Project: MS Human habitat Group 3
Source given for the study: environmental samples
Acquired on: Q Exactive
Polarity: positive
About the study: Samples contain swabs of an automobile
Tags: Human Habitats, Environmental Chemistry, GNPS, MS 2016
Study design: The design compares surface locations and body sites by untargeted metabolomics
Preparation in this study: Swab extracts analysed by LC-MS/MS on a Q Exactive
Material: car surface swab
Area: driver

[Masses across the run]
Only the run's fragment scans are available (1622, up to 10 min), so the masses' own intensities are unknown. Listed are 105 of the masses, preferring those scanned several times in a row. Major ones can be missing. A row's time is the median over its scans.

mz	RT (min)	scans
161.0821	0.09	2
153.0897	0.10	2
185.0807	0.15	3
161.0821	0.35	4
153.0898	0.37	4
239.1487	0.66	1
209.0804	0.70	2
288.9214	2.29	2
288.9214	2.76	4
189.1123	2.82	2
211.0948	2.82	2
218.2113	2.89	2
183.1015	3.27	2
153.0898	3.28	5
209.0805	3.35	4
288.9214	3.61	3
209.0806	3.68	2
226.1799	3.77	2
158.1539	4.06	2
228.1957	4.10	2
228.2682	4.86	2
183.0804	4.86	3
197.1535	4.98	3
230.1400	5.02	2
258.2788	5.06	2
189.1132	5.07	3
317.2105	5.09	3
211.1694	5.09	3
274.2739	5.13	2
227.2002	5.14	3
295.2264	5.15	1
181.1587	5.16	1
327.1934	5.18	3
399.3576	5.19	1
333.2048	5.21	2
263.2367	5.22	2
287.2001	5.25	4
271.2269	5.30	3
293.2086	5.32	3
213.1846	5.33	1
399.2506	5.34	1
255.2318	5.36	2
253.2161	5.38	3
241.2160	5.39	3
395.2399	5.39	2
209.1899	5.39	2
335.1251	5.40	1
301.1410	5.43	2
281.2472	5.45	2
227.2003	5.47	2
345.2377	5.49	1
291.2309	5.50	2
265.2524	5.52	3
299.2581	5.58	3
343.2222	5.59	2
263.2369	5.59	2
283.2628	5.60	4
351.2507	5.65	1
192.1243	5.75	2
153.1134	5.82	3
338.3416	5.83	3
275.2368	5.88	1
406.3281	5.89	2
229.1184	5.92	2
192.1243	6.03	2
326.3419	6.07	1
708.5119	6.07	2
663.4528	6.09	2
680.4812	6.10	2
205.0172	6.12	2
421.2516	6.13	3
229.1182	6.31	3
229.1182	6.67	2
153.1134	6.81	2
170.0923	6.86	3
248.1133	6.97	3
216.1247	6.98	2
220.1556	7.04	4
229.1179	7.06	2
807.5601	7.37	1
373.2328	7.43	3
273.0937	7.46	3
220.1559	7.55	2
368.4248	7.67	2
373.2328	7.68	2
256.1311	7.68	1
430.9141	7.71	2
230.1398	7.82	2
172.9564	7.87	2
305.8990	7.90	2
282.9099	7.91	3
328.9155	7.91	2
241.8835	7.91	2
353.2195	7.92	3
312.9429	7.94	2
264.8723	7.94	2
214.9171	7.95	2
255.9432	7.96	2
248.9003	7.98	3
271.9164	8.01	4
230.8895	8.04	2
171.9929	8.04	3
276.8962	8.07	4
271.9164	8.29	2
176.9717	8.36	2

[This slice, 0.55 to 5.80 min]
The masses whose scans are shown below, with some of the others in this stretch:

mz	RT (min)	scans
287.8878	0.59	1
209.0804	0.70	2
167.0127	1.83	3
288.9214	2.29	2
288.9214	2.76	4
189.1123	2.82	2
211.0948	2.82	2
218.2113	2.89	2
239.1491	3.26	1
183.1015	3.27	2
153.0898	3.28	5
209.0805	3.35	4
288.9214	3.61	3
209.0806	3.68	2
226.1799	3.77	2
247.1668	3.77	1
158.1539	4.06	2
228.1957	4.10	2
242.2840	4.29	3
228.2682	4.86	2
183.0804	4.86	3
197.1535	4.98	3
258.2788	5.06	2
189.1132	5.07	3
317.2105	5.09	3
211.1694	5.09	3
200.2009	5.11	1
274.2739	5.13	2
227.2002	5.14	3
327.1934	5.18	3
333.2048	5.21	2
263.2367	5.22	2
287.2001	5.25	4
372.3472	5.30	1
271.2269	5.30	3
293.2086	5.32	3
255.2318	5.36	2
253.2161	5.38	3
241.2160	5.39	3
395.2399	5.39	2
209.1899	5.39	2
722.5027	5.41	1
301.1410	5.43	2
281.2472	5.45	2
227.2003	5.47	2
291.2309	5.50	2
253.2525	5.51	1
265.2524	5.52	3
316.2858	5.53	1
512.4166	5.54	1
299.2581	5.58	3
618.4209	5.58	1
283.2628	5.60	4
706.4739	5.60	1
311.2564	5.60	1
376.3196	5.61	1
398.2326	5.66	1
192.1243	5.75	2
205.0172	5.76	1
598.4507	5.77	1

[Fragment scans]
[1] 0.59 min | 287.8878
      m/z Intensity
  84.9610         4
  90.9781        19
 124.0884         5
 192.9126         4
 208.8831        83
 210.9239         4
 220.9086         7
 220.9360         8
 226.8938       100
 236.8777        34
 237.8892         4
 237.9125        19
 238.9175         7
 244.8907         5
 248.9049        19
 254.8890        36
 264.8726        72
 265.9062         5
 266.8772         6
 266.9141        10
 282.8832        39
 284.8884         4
Likely inorganic or metal-containing ion. Estimated probability 0.80.

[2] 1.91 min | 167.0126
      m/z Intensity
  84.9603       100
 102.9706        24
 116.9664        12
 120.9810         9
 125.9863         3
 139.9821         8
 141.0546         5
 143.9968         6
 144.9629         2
Likely inorganic or metal-containing ion. Estimated probability 0.80.

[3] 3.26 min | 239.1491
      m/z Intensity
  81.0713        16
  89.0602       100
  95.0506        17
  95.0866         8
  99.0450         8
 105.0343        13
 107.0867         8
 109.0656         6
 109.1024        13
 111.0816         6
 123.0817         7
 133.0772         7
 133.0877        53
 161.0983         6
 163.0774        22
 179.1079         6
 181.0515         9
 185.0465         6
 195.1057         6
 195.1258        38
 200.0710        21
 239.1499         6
Ion formula probably C10H23O6+. This spectrum alone may not be enough to confirm it.

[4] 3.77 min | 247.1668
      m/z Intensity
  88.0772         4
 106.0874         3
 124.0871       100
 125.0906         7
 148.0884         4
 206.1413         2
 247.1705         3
Ion formula C12H19N6+; adduct and structure open. Estimated probability 0.97.
Fragment ions: 124.0871: C6H10N3+ | 247.1705: C12H19N6+ (precursor)

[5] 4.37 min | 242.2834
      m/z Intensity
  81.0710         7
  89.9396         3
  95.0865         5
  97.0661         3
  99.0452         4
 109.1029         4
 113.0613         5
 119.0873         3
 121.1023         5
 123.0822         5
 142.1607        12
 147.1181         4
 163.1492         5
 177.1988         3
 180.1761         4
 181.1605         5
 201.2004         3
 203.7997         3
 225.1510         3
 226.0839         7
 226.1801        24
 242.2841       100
Ion formula probably C16H36N+. A better scan would help confirm this.

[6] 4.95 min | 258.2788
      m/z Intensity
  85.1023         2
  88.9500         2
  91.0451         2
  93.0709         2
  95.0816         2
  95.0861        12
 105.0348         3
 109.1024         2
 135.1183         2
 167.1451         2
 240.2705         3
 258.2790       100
Ion formula C16H36NO+; adduct and structure open. Estimated probability 0.94.
Fragment ions: 85.1023: C6H13+ | 95.0861: C7H11+ | 109.1024: C8H13+ | 240.2705: C16H34N+ (H2O lost) | 258.2790: C16H36NO+ (precursor)

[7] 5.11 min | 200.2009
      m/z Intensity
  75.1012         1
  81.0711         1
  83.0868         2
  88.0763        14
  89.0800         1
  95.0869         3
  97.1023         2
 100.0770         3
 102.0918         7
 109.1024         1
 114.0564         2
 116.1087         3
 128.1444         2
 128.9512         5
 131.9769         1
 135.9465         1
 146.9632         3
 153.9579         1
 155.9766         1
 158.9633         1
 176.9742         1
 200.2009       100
Likely formula C12H25NO ([M+H]+, ion C12H26NO+). Estimated probability 0.98.
Fragment ions: 81.0711: C6H9+ | 83.0868: C6H11+ | 88.0763: C4H10NO+ | 97.1023: C7H13+ | 100.0770: C5H10NO+ | 102.0918: C5H12NO+ (C7H14 lost) | 109.1024: C8H13+ | 128.1444: C8H18N+ (C4H8O lost) | 200.2009: C12H26NO+ (precursor)

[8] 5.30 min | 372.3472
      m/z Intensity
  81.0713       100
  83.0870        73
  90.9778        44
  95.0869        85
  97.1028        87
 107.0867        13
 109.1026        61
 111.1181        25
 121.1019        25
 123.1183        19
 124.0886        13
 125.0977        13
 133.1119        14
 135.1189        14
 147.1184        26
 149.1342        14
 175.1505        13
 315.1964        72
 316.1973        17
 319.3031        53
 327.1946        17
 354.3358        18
Fragments with one fitting formula: 121.1019 C9H13+, 107.0867 C8H11+.

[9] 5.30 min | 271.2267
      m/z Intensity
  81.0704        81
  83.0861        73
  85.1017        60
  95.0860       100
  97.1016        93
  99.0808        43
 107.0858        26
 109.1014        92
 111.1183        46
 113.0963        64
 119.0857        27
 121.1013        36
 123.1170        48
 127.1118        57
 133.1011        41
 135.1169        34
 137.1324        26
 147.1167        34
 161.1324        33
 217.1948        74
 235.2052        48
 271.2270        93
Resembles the [M+H]+ spectrum of 12-Hydroxy lauric acid (O=C(O)CCCCCCCCCCCO, m/z 217.1798); the precursor differs by +C4H6. 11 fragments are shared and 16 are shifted. So [M+H]+ of C16H30O3. The link is tentative.
Fragment ions: 81.0704: C6H9+ | 83.0861: C6H11+ | 85.1017: C6H13+ | 95.0860: C7H11+ | 97.1016: C7H13+ | 99.0808: C6H11O+ | 107.0858: C8H11+ | 109.1014: C8H13+ | 113.0963: C7H13O+ | 121.1013: C9H13+ | 123.1170: C9H15+ | 127.1118: C8H15O+ | 133.1011: C10H13+ | 135.1169: C10H15+ | 137.1324: C10H17+ | 147.1167: C11H15+ | 271.2270: C16H31O3+ (precursor)

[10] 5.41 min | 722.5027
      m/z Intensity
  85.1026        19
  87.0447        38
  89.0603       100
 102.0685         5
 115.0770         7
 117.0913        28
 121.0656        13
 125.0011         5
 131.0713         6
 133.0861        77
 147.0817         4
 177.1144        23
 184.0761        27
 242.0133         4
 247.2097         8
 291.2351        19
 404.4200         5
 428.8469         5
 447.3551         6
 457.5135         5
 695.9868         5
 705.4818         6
Ion formula C37H72NO12+; adduct and structure open. Estimated probability 0.97.
Fragment ions: 87.0447: C4H7O2+ | 89.0603: C4H9O2+ | 117.0913: C6H13O2+ | 121.0656: C8H9O+ | 131.0713: C6H11O3+ | 133.0861: C6H13O3+ | 147.0817: C10H11O+ | 184.0761: C12H10NO+ | 705.4818: C37H69O12+ (NH3 lost)

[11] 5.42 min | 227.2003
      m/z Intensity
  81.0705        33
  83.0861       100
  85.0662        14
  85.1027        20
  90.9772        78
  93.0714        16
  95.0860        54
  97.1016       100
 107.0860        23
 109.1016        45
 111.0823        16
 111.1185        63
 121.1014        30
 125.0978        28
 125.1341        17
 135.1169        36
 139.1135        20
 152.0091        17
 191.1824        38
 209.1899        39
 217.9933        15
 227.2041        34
Ion formula C14H27O2+; adduct and structure open. A better scan would help confirm this.

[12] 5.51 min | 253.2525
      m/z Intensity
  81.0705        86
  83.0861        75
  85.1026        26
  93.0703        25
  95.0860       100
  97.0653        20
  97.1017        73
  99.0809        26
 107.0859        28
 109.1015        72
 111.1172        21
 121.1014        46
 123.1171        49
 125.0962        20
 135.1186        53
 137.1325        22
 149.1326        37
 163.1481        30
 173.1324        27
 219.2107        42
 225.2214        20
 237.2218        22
Ion formula C17H33O+; adduct and structure open. Estimated probability 1.00.
Fragment ions: 81.0705: C6H9+ | 83.0861: C6H11+ | 93.0703: C7H9+ | 95.0860: C7H11+ | 97.0653: C6H9O+ | 97.1017: C7H13+ | 99.0809: C6H11O+ | 107.0859: C8H11+ | 109.1015: C8H13+ | 111.1172: C8H15+ | 121.1014: C9H13+ | 123.1171: C9H15+ | 125.0962: C8H13O+ | 137.1325: C10H17+ | 219.2107: C16H27+ | 225.2214: C15H29O+ (C2H4 lost) | 237.2218: C16H29O+ (CH4 lost)

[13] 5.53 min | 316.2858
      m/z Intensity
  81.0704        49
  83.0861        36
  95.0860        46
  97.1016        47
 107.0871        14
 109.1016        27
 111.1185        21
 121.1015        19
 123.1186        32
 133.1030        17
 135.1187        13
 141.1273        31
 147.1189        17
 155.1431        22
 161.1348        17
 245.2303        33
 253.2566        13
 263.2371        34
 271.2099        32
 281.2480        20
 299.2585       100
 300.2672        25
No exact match. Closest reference: Heptadecanoyl Ethanolamide, CCCCCCCCCCCCCCCCC(=O)NCCO ([M+H]+ 314.3054), shifted by +1.9793 (+O -CH2). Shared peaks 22, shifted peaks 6. Ion C18H38NO3+, neutral C18H37NO3. The link is tentative.
Fragment ions: 81.0704: C6H9+ | 83.0861: C6H11+ | 95.0860: C7H11+ | 97.1016: C7H13+ | 109.1016: C8H13+ | 121.1015: C9H13+ | 263.2371: C18H31O+ (2 H2O + NH3 lost) | 281.2480: C18H33O2+ (H2O + NH3 lost) | 299.2585: C18H35O3+ (NH3 lost)

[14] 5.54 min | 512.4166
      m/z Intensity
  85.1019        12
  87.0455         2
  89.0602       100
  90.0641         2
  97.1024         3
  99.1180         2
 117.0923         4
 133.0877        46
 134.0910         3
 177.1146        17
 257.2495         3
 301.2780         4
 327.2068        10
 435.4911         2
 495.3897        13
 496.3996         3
Ion formula C26H58NO8+; adduct and structure open. Another ion of the same compound would help confirm this. Estimated probability 0.92.
Fragment ions: 85.1019: C6H13+ | 89.0602: C4H9O2+ | 177.1146: C11H15NO+• | 495.3897: C26H55O8+ (NH3 lost)

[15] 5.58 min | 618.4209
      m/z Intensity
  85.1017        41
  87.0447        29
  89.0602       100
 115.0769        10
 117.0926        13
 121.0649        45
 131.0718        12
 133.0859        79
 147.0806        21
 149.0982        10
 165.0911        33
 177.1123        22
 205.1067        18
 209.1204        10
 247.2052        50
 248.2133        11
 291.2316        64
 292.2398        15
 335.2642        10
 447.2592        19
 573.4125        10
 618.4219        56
Likely formula C32H56O10 ([M+NH4]+, ion C32H60NO10+). Estimated probability 0.98.
Fragment ions: 85.1017: C6H13+ | 87.0447: C4H7O2+ | 89.0602: C4H9O2+ | 121.0649: C8H9O+ | 133.0859: C6H13O3+ | 147.0806: C10H11O+ | 165.0911: C10H13O2+ | 177.1123: C8H17O4+ | 209.1204: C15H15N+• | 292.2398: C19H32O2+• | 447.2592: C22H39O9+ | 618.4219: C32H60NO10+ (precursor)

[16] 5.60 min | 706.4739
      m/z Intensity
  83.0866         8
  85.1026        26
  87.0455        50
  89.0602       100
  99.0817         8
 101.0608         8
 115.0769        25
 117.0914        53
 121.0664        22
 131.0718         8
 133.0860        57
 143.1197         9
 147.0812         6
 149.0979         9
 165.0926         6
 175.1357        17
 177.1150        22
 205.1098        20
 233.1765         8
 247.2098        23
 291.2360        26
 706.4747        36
Ion formula C36H68NO12+; adduct and structure open. A better scan would help confirm this. Estimated probability 0.91.
Fragment ions: 83.0866: C6H11+ | 89.0602: C4H9O2+ | 99.0817: C6H11O+ | 101.0608: C5H9O2+ | 117.0914: C6H13O2+ | 131.0718: C6H11O3+ | 133.0860: C6H13O3+ | 147.0812: C10H11O+ | 165.0926: C10H13O2+ | 175.1357: C12H17N+• | 177.1150: C11H15NO+• | 205.1098: C12H15NO2+• | 233.1765: C12H25O4+ | 706.4747: C36H68NO12+ (precursor)

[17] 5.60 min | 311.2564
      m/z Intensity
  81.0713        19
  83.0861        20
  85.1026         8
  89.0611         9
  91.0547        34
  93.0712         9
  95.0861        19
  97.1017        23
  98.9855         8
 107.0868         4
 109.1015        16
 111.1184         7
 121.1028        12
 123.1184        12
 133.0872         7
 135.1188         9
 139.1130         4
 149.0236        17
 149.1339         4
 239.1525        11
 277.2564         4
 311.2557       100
Fragments with one fitting formula: 133.0872 C6H13O3+, 109.1015 C8H13+, 97.1017 C7H13+, 95.0861 C7H11+, 91.0547 C7H7+, 83.0861 C6H11+. Often a marker: 133.0872 (polyethylene glycol unit), 91.0547 (benzyl or tropylium); isomers are possible.

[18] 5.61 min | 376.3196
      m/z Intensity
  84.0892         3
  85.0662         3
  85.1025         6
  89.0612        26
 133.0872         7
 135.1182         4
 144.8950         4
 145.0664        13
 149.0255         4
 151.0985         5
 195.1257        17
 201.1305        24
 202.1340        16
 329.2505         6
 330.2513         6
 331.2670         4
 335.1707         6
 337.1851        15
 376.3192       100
Fragments with one fitting formula: 151.0985 C7H11N4+, 133.0872 C6H13O3+. Often a marker: 133.0872 (polyethylene glycol unit); isomers are possible.

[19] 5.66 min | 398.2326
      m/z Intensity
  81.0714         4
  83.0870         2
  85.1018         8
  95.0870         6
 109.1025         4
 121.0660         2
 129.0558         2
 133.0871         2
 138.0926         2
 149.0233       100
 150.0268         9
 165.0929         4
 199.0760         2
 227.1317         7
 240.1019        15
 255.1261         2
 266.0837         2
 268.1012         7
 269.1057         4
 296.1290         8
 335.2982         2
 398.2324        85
C24H31NO4, [M+H]+: Diethylamino hydroxybenzoyl hexyl benzoate or an isomer (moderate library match). CCCCCCOC(=O)c1ccccc1C(=O)c1ccc(N(CC)CC)cc1O.
Fragment ions: 149.0233: C8H5O3+ | 240.1019: C15H14NO2+ | 296.1290: C18H18NO3+ | 398.2324: C24H32NO4+ (precursor)

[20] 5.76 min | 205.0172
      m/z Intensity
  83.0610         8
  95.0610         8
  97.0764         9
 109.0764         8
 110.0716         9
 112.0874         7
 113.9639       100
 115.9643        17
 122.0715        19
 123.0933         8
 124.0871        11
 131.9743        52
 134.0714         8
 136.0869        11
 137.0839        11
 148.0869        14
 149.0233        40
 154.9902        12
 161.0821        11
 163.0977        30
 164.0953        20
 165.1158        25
Probably not a sample metabolite as such: iron adduct ion, FeC7H9N4+. Estimated probability 0.77.

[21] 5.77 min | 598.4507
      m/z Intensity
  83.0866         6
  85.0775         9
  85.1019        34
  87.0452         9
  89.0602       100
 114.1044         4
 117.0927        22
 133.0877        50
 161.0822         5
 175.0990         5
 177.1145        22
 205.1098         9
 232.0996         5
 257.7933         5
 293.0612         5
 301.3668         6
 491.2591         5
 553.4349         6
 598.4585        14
Likely formula C30H60O10 ([M+NH4]+, ion C30H64NO10+). Estimated probability 0.94.
Ranked candidates for C30H60O10 [M+NH4]+: CCCCCCCCCCCCCC(=O)OCCOCCOCCOCCOCCOCCOCCOCCO, p=22% | something else, p=78%
Fragment ions: 83.0866: C6H11+ | 85.1019: C6H13+ | 87.0452: C4H7O2+ | 89.0602: C4H9O2+ | 161.0822: C7H13O4+ | 553.4349: C29H61O9+ (CH3NO lost) | 598.4585: C30H64NO10+ (precursor)

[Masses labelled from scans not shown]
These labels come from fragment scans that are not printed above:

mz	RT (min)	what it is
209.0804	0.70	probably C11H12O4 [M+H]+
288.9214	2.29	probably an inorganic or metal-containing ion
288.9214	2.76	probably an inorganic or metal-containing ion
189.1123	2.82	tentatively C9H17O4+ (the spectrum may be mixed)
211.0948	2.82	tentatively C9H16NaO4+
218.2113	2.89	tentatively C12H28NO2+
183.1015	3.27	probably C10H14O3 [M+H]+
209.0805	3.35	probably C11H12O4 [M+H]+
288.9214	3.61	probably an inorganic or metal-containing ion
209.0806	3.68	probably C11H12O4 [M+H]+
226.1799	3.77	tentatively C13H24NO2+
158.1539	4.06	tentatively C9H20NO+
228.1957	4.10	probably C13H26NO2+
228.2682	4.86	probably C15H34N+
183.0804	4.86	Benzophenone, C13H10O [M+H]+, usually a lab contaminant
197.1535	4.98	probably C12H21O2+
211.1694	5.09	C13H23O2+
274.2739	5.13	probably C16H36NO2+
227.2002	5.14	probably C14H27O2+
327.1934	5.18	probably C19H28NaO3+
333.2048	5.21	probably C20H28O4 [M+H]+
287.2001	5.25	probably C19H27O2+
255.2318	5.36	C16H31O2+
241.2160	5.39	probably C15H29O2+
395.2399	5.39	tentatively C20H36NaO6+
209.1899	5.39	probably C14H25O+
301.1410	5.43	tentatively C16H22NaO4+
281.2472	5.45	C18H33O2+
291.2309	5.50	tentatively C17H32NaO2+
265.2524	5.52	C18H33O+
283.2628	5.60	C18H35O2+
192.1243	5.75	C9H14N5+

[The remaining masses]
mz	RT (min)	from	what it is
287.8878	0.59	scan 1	probably an inorganic or metal-containing ion
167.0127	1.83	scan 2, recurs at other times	probably an inorganic or metal-containing ion (perhaps background, or a peak's tail)
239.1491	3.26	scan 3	tentatively C10H23O6+
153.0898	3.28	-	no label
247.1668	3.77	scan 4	C12H19N6+
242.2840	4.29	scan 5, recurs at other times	tentatively C16H36N+ (perhaps background, or a peak's tail)
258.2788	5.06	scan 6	C16H36NO+
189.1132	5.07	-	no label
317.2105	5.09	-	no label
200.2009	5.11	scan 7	probably C12H25NO [M+H]+
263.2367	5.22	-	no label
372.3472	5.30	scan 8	no label
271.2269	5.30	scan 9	probably C16H30O3 [M+H]+
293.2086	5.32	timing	probably [M+Na]+ of the molecule that gives 271.2269 (C16H30O3)
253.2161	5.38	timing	probably [M+H-H2O]+ of the molecule that gives 271.2269 (C16H30O3)
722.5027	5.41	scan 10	C37H72NO12+, in a PEG-type series, so probably a contaminant
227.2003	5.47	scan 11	probably C14H27O2+
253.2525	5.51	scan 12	C17H33O+
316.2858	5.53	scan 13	probably C18H37NO3 [M+H]+
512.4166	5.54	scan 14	probably C26H58NO8+
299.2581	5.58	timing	probably [M+H-NH3]+ of the molecule that gives 316.2858 (C18H37NO3)
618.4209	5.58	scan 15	probably C32H56O10 [M+NH4]+, in a PEG-type series, so probably a contaminant
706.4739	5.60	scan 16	probably C36H68NO12+, in a PEG-type series, so probably a contaminant
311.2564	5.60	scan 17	no label
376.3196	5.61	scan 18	no label
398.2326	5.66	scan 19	tentatively Diethylamino hydroxybenzoyl hexyl benzoate or an isomer, C24H31NO4 [M+H]+
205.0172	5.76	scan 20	probably an iron adduct ion
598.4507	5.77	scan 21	probably C30H60O10 [M+NH4]+

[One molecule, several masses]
- At 5.30 min, 3 masses probably come from one molecule, C16H30O3: 271.2269 [M+H]+, 293.2086 [M+Na]+ and 253.2161 [M+H-H2O]+.
- At 5.53 min, 2 masses probably come from one molecule, C18H37NO3: 316.2858 [M+H]+ and 299.2581 [M+H-NH3]+.